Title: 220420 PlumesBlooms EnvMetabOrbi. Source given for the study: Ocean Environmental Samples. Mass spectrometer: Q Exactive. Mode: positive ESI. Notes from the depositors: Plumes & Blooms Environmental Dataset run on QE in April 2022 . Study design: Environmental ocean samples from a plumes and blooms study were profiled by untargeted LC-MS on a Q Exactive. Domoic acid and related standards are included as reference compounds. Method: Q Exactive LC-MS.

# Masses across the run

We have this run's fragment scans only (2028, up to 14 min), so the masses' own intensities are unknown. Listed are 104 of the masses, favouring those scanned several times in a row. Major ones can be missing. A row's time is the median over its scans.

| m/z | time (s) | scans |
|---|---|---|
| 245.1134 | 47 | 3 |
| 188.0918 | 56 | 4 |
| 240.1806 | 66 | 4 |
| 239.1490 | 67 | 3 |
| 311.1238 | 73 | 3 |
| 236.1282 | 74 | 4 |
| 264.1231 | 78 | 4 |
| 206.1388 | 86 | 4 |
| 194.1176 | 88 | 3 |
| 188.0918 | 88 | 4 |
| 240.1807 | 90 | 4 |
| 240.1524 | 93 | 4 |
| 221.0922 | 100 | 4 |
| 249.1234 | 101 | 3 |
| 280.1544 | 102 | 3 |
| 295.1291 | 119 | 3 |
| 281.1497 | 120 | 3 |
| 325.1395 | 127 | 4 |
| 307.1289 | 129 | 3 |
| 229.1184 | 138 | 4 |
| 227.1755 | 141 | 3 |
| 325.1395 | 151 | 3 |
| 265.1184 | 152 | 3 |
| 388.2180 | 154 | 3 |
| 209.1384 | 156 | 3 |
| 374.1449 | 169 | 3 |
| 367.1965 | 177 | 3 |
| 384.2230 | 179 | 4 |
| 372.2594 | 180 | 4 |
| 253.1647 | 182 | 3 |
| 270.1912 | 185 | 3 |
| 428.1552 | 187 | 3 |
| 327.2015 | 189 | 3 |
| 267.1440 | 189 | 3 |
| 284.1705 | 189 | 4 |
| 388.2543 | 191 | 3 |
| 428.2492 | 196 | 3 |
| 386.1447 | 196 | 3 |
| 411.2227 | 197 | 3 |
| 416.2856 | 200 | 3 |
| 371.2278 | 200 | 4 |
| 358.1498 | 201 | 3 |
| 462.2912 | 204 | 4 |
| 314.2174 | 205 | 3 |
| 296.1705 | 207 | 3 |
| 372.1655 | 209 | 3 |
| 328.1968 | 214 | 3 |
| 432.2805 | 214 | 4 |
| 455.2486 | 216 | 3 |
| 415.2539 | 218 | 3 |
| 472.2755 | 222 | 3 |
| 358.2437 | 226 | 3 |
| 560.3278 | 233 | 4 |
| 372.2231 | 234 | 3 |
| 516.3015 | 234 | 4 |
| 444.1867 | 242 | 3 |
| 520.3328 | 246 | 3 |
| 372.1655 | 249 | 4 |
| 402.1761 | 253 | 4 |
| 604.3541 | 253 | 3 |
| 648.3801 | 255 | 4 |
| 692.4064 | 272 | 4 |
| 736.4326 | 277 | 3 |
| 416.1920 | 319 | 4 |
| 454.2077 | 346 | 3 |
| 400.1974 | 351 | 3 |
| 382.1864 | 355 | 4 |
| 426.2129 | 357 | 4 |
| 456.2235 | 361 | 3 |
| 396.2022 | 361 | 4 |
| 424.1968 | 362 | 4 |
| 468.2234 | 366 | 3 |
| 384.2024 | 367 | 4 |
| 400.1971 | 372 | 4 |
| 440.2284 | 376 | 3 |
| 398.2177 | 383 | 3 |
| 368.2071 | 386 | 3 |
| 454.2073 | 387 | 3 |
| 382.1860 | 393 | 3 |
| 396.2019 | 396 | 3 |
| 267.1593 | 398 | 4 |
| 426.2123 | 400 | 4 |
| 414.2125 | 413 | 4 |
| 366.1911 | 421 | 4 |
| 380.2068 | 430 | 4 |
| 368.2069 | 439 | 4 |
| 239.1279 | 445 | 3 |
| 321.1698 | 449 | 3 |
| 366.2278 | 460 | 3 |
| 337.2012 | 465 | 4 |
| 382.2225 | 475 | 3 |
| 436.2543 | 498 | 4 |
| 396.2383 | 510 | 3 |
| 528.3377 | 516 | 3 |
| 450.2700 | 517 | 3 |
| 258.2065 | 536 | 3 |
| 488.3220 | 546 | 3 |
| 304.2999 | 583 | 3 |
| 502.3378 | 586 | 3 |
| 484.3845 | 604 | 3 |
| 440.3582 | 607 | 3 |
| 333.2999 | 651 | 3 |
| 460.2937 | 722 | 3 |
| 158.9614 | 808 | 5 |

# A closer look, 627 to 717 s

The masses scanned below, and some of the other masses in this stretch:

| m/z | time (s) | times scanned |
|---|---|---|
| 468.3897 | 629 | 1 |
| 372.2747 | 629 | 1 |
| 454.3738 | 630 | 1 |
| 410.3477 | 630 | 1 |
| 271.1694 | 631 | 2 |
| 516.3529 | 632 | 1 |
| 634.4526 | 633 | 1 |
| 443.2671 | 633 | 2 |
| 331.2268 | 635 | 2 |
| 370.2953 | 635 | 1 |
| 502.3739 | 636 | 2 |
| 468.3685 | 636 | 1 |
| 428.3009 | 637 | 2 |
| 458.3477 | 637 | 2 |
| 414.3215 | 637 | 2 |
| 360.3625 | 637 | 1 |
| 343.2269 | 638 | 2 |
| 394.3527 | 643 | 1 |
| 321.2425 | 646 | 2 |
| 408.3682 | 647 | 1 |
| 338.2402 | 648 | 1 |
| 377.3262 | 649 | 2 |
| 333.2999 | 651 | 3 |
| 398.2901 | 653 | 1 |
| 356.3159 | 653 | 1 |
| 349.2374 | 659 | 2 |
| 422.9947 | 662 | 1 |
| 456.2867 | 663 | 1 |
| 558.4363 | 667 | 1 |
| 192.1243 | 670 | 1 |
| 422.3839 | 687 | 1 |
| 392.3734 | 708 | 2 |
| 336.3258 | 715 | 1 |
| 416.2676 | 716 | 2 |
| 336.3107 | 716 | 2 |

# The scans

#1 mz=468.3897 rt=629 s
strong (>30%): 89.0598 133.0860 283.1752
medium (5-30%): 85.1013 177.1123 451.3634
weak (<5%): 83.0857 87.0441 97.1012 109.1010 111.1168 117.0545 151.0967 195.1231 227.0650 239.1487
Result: C24H54NO7+; most likely C24H50O7 as [M+NH4]+. No structure assigned.
Possible structures for C24H50O7 [M+NH4]+ (probability): Hexaethylene glycol monododecyl ether, CCCCCCCCCCCCOCCOCCOCCOCCOCCOCCO (22%); CCCCCCCCCCC(C)OCCOCCOCCOCCOCCOCCO (in silico) (5%); other (73%)
Peak assignments: 85.1013 = C6H13+; 195.1231 = C8H19O5+; 239.1487 = C10H23O6+; 283.1752 = C12H27O7+; 451.3634 = C24H51O7+

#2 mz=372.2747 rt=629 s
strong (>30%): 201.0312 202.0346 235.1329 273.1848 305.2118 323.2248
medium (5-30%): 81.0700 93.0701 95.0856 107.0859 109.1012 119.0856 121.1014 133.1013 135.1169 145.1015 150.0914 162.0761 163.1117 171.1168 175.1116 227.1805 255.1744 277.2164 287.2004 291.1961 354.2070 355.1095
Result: Ion formula probably C20H38NO5+.
Peak assignments: 81.0700 = C6H9+; 93.0701 = C7H9+; 95.0856 = C7H11+; 107.0859 = C8H11+; 109.1012 = C8H13+; 119.0856 = C9H11+; 121.1014 = C9H13+; 133.1013 = C10H13+; 135.1169 = C10H15+; 145.1015 = C11H13+; 150.0914 = C9H12NO+; 162.0761 = C6H12NO4+; 163.1117 = C11H15O+; 171.1168 = C13H15+; 175.1116 = C12H15O+; 227.1805 = C17H23+; 255.1744 = C18H23O+; 273.1848 = C18H25O2+; 277.2164 = C18H29O2+; 287.2004 = C19H27O2+; 291.1961 = C18H27O3+; 305.2118 = C19H29O3+

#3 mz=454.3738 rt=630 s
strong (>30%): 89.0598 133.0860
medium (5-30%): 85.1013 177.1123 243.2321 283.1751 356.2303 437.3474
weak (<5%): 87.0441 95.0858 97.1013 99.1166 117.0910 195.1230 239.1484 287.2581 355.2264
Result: Tentatively CCCCCCCCCCCOCCOCCOCCOCCOCCOCCO or a related isomer (C23H48O7, [M+NH4]+).
Peak assignments: 85.1013 = C6H13+; 89.0598 = C4H9O2+; 97.1013 = C7H13+; 133.0860 = C6H13O3+; 177.1123 = C8H17O4+; 239.1484 = C10H23O6+; 243.2321 = C15H31O2+; 283.1751 = C12H27O7+; 437.3474 = C23H49O7+

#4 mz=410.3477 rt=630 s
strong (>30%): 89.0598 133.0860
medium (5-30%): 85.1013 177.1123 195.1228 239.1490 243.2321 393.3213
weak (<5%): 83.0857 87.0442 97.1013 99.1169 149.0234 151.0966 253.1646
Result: Tentatively 2-[2-[2-[2-(2-undecoxyethoxy)ethoxy]ethoxy]ethoxy]ethanol, CCCCCCCCCCCOCCOCCOCCOCCOCCO or a related isomer (C21H44O6, [M+NH4]+). Likely class: Organooxygen compounds.
Peak assignments: 85.1013 = C6H13+; 151.0966 = C6H15O4+; 195.1228 = C8H19O5+; 239.1490 = C10H23O6+; 393.3213 = C21H45O6+

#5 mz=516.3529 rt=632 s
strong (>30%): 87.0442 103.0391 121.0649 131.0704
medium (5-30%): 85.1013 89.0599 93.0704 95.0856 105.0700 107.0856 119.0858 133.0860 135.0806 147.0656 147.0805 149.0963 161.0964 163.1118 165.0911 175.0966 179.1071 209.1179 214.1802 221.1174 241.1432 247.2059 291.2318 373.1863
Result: Tentatively CCCCCCCCCc1ccc(OCCOCCOCCOCCOCCOCC(=O)O)cc1 or a related isomer (C27H46O8, [M+NH4]+).
Possible structures for C27H46O8 [M+NH4]+ (probability): CCCCCCCCCc1ccc(OCCOCCOCCOCCOCCOCC(=O)O)cc1 (42%); CCC(C)CCC(CC)c1ccc(OCCOCCOCCOCCOCCOCC(=O)O)cc1 (8%); other (50%)
Peak assignments: 85.1013 = C6H13+; 87.0442 = C4H7O2+; 93.0704 = C7H9+; 95.0856 = C7H11+; 103.0391 = C4H7O3+; 105.0700 = C8H9+; 107.0856 = C8H11+; 119.0858 = C9H11+; 121.0649 = C8H9O+; 131.0704 = C6H11O3+; 135.0806 = C9H11O+; 147.0656 = C6H11O4+; 147.0805 = C10H11O+; 149.0963 = C10H13O+; 161.0964 = C11H13O+; 163.1118 = C11H15O+; 165.0911 = C10H13O2+; 175.0966 = C8H15O4+; 179.1071 = C11H15O2+; 209.1179 = C12H17O3+; 214.1802 = C12H24NO2+; 221.1174 = C13H17O3+; 241.1432 = C13H21O4+; 247.2059 = C17H27O+; 291.2318 = C19H31O2+; 373.1863 = C18H29O8+

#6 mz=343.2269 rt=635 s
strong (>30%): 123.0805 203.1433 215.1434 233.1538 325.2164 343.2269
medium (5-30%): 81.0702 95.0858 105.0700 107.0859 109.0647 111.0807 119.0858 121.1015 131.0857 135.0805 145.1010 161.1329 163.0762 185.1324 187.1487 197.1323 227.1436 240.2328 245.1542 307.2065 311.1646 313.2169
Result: Composition C22H31O3+; not identified further.
Peak assignments: 81.0702 = C6H9+; 95.0858 = C7H11+; 105.0700 = C8H9+; 107.0859 = C8H11+; 109.0647 = C7H9O+; 111.0807 = C7H11O+; 119.0858 = C9H11+; 121.1015 = C9H13+; 123.0805 = C8H11O+; 131.0857 = C10H11+; 135.0805 = C9H11O+; 145.1010 = C11H13+; 161.1329 = C12H17+; 163.0762 = C10H11O2+; 185.1324 = C14H17+; 187.1487 = C14H19+; 197.1323 = C15H17+; 203.1433 = C14H19O+; 215.1434 = C15H19O+; 227.1436 = C16H19O+; 233.1538 = C15H21O2+; 245.1542 = C16H21O2+; 307.2065 = C22H27O+; 313.2169 = C21H29O2+; 325.2164 = C22H29O2+; 343.2269 = C22H31O3+ (precursor)

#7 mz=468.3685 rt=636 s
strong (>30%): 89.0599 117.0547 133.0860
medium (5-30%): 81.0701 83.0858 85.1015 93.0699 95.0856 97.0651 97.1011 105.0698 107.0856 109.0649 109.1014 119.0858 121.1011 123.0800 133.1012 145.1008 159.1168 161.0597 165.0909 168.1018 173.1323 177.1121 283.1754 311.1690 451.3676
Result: C27H50NO5+; most likely C27H46O5 as [M+NH4]+. No structure assigned.
Peak assignments: 81.0701 = C6H9+; 83.0858 = C6H11+; 85.1015 = C6H13+; 93.0699 = C7H9+; 95.0856 = C7H11+; 97.0651 = C6H9O+; 97.1011 = C7H13+; 105.0698 = C8H9+; 107.0856 = C8H11+; 109.0649 = C7H9O+; 109.1014 = C8H13+; 117.0547 = C5H9O3+; 119.0858 = C9H11+; 121.1011 = C9H13+; 123.0800 = C8H11O+; 133.1012 = C10H13+; 145.1008 = C11H13+; 159.1168 = C12H15+; 161.0597 = C10H9O2+; 165.0909 = C10H13O2+; 168.1018 = C9H14NO2+; 173.1323 = C13H17+

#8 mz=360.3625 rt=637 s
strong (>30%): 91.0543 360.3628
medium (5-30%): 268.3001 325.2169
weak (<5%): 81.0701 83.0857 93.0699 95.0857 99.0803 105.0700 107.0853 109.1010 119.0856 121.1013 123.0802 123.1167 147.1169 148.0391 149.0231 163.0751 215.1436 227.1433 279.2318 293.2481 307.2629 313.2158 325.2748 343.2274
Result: [M]+ of C25H46N; probably Cetalkonium, CCCCCCCCCCCCCCCC[N+](C)(C)Cc1ccccc1 or a near isomer.
Peak assignments: 81.0701 = C6H9+; 91.0543 = C7H7+; 95.0857 = C7H11+; 109.1010 = C8H13+; 119.0856 = C9H11+; 268.3001 = C18H38N+; 360.3628 = C25H46N+ (precursor)

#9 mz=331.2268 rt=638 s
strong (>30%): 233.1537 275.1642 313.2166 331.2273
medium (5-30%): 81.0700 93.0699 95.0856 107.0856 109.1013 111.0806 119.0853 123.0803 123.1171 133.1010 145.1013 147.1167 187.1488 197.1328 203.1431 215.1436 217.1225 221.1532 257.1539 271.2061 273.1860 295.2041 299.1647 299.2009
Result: Composition C21H31O3+; not identified further.
Peak assignments: 81.0700 = C6H9+; 93.0699 = C7H9+; 95.0856 = C7H11+; 107.0856 = C8H11+; 109.1013 = C8H13+; 111.0806 = C7H11O+; 119.0853 = C9H11+; 123.0803 = C8H11O+; 123.1171 = C9H15+; 133.1010 = C10H13+; 145.1013 = C11H13+; 147.1167 = C11H15+; 187.1488 = C14H19+; 197.1328 = C15H17+; 203.1431 = C14H19O+; 215.1436 = C15H19O+; 217.1225 = C14H17O2+; 221.1532 = C14H21O2+; 233.1537 = C15H21O2+; 257.1539 = C17H21O2+; 271.2061 = C19H27O+; 273.1860 = C18H25O2+; 275.1642 = C17H23O3+; 299.2009 = C20H27O2+; 313.2166 = C21H29O2+; 331.2273 = C21H31O3+ (precursor)

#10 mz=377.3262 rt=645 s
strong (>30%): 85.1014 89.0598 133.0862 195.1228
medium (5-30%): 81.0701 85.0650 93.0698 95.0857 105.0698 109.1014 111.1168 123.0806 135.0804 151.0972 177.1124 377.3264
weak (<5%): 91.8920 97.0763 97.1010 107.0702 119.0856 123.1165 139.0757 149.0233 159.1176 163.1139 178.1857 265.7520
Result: Tentatively 2-[2-[2-(2-tridecoxyethoxy)ethoxy]ethoxy]ethanol, CCCCCCCCCCCCCOCCOCCOCCOCCO or a related isomer (C21H44O5, [M+H]+).
Peak assignments: 81.0701 = C6H9+; 85.0650 = C5H9O+; 85.1014 = C6H13+; 93.0698 = C7H9+; 95.0857 = C7H11+; 97.1010 = C7H13+; 105.0698 = C8H9+; 107.0702 = C4H11O3+; 109.1014 = C8H13+; 111.1168 = C8H15+; 123.0806 = C8H11O+; 135.0804 = C9H11O+; 151.0972 = C6H15O4+; 159.1176 = C12H15+; 195.1228 = C8H19O5+; 377.3264 = C21H45O5+ (precursor)

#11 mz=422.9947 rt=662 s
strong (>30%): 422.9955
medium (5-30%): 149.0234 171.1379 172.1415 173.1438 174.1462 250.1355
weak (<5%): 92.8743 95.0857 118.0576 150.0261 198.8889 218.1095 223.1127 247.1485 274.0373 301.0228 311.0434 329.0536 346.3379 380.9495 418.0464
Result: By mass alone: 171.1379 C10H19O2+, 95.0857 C7H11+. Formula: undetermined. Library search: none.

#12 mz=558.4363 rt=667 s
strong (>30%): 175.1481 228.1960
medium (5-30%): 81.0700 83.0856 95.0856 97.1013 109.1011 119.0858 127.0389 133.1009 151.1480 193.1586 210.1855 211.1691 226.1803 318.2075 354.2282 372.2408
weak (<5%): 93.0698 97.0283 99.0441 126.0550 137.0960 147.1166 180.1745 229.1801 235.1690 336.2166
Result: Ion formula probably C31H60NO7+. The call may need more than this one scan.
Peak assignments: 81.0700 = C6H9+; 83.0856 = C6H11+; 93.0698 = C7H9+; 95.0856 = C7H11+; 97.1013 = C7H13+; 109.1011 = C8H13+; 119.0858 = C9H11+; 127.0389 = C6H7O3+; 133.1009 = C10H13+; 151.1480 = C11H19+; 175.1481 = C13H19+; 193.1586 = C13H21O+; 210.1855 = C13H24NO+; 211.1691 = C13H23O2+; 226.1803 = C13H24NO2+; 228.1960 = C13H26NO2+; 229.1801 = C13H25O3+

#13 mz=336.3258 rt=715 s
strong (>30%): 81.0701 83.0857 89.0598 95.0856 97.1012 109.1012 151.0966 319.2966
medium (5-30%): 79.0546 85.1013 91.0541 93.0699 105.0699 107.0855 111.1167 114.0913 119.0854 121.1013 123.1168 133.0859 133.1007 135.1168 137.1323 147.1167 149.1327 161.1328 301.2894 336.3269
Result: Ion formula probably C22H42NO+.
Peak assignments: 79.0546 = C6H7+; 81.0701 = C6H9+; 83.0857 = C6H11+; 85.1013 = C6H13+; 91.0541 = C7H7+; 93.0699 = C7H9+; 95.0856 = C7H11+; 97.1012 = C7H13+; 105.0699 = C8H9+; 107.0855 = C8H11+; 109.1012 = C8H13+; 111.1167 = C8H15+; 114.0913 = C6H12NO+; 119.0854 = C9H11+; 121.1013 = C9H13+; 123.1168 = C9H15+; 133.1007 = C10H13+; 135.1168 = C10H15+; 137.1323 = C10H17+; 147.1167 = C11H15+; 149.1327 = C11H17+; 161.1328 = C12H17+; 301.2894 = C22H37+; 336.3269 = C22H42NO+ (precursor)

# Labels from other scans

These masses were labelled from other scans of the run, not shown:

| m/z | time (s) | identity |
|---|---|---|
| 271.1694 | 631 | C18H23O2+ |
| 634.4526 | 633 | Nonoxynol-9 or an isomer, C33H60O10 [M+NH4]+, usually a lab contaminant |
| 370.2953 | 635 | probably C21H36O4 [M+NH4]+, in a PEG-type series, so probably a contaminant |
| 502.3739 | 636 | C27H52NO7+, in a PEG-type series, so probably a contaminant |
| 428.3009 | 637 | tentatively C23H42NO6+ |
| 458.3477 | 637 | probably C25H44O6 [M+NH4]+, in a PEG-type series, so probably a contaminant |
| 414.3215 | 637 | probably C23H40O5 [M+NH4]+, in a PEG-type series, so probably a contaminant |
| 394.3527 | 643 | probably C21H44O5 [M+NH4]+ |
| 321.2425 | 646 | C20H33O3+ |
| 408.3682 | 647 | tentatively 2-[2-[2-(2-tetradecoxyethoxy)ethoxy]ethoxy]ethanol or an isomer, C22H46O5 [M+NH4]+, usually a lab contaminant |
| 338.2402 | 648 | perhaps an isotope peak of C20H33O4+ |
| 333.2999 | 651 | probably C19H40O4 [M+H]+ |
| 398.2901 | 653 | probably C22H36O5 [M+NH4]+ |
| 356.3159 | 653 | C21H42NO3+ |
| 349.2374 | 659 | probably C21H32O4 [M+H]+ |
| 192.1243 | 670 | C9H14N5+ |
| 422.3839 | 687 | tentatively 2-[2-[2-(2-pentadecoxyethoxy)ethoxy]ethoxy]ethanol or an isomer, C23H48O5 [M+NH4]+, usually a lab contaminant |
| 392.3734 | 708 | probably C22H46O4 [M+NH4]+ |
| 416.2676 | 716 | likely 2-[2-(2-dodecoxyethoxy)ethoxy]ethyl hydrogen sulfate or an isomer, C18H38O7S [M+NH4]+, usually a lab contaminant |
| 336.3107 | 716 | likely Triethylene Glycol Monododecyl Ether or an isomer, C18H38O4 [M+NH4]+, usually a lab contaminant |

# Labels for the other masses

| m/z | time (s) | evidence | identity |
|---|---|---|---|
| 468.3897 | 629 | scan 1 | probably C24H50O7 [M+NH4]+ |
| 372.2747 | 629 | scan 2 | tentatively C20H38NO5+ |
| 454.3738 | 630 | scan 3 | tentatively CCCCCCCCCCCOCCOCCOCCOCCOCCOCCO or an isomer, C23H48O7 [M+NH4]+, usually a lab contaminant |
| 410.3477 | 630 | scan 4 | tentatively 2-[2-[2-[2-(2-undecoxyethoxy)ethoxy]ethoxy]ethoxy]ethanol or an isomer, C21H44O6 [M+NH4]+, usually a lab contaminant |
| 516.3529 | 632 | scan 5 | tentatively CCCCCCCCCc1ccc(OCCOCCOCCOCCOCCOCC(=O)O)cc1 or an isomer, C27H46O8 [M+NH4]+, usually a lab contaminant |
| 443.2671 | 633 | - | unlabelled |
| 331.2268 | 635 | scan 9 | C21H31O3+ |
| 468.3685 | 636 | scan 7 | probably C27H46O5 [M+NH4]+ |
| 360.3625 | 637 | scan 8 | likely Cetalkonium or an isomer, C25H46N [M]+, usually a lab contaminant |
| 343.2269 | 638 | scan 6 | C22H31O3+ |
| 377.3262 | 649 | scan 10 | tentatively 2-[2-[2-(2-tridecoxyethoxy)ethoxy]ethoxy]ethanol or an isomer, C21H44O5 [M+H]+, usually a lab contaminant |
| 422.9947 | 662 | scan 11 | unlabelled |
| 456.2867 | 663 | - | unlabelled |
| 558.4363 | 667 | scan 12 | tentatively C31H60NO7+ |
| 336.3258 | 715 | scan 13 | tentatively C22H42NO+ |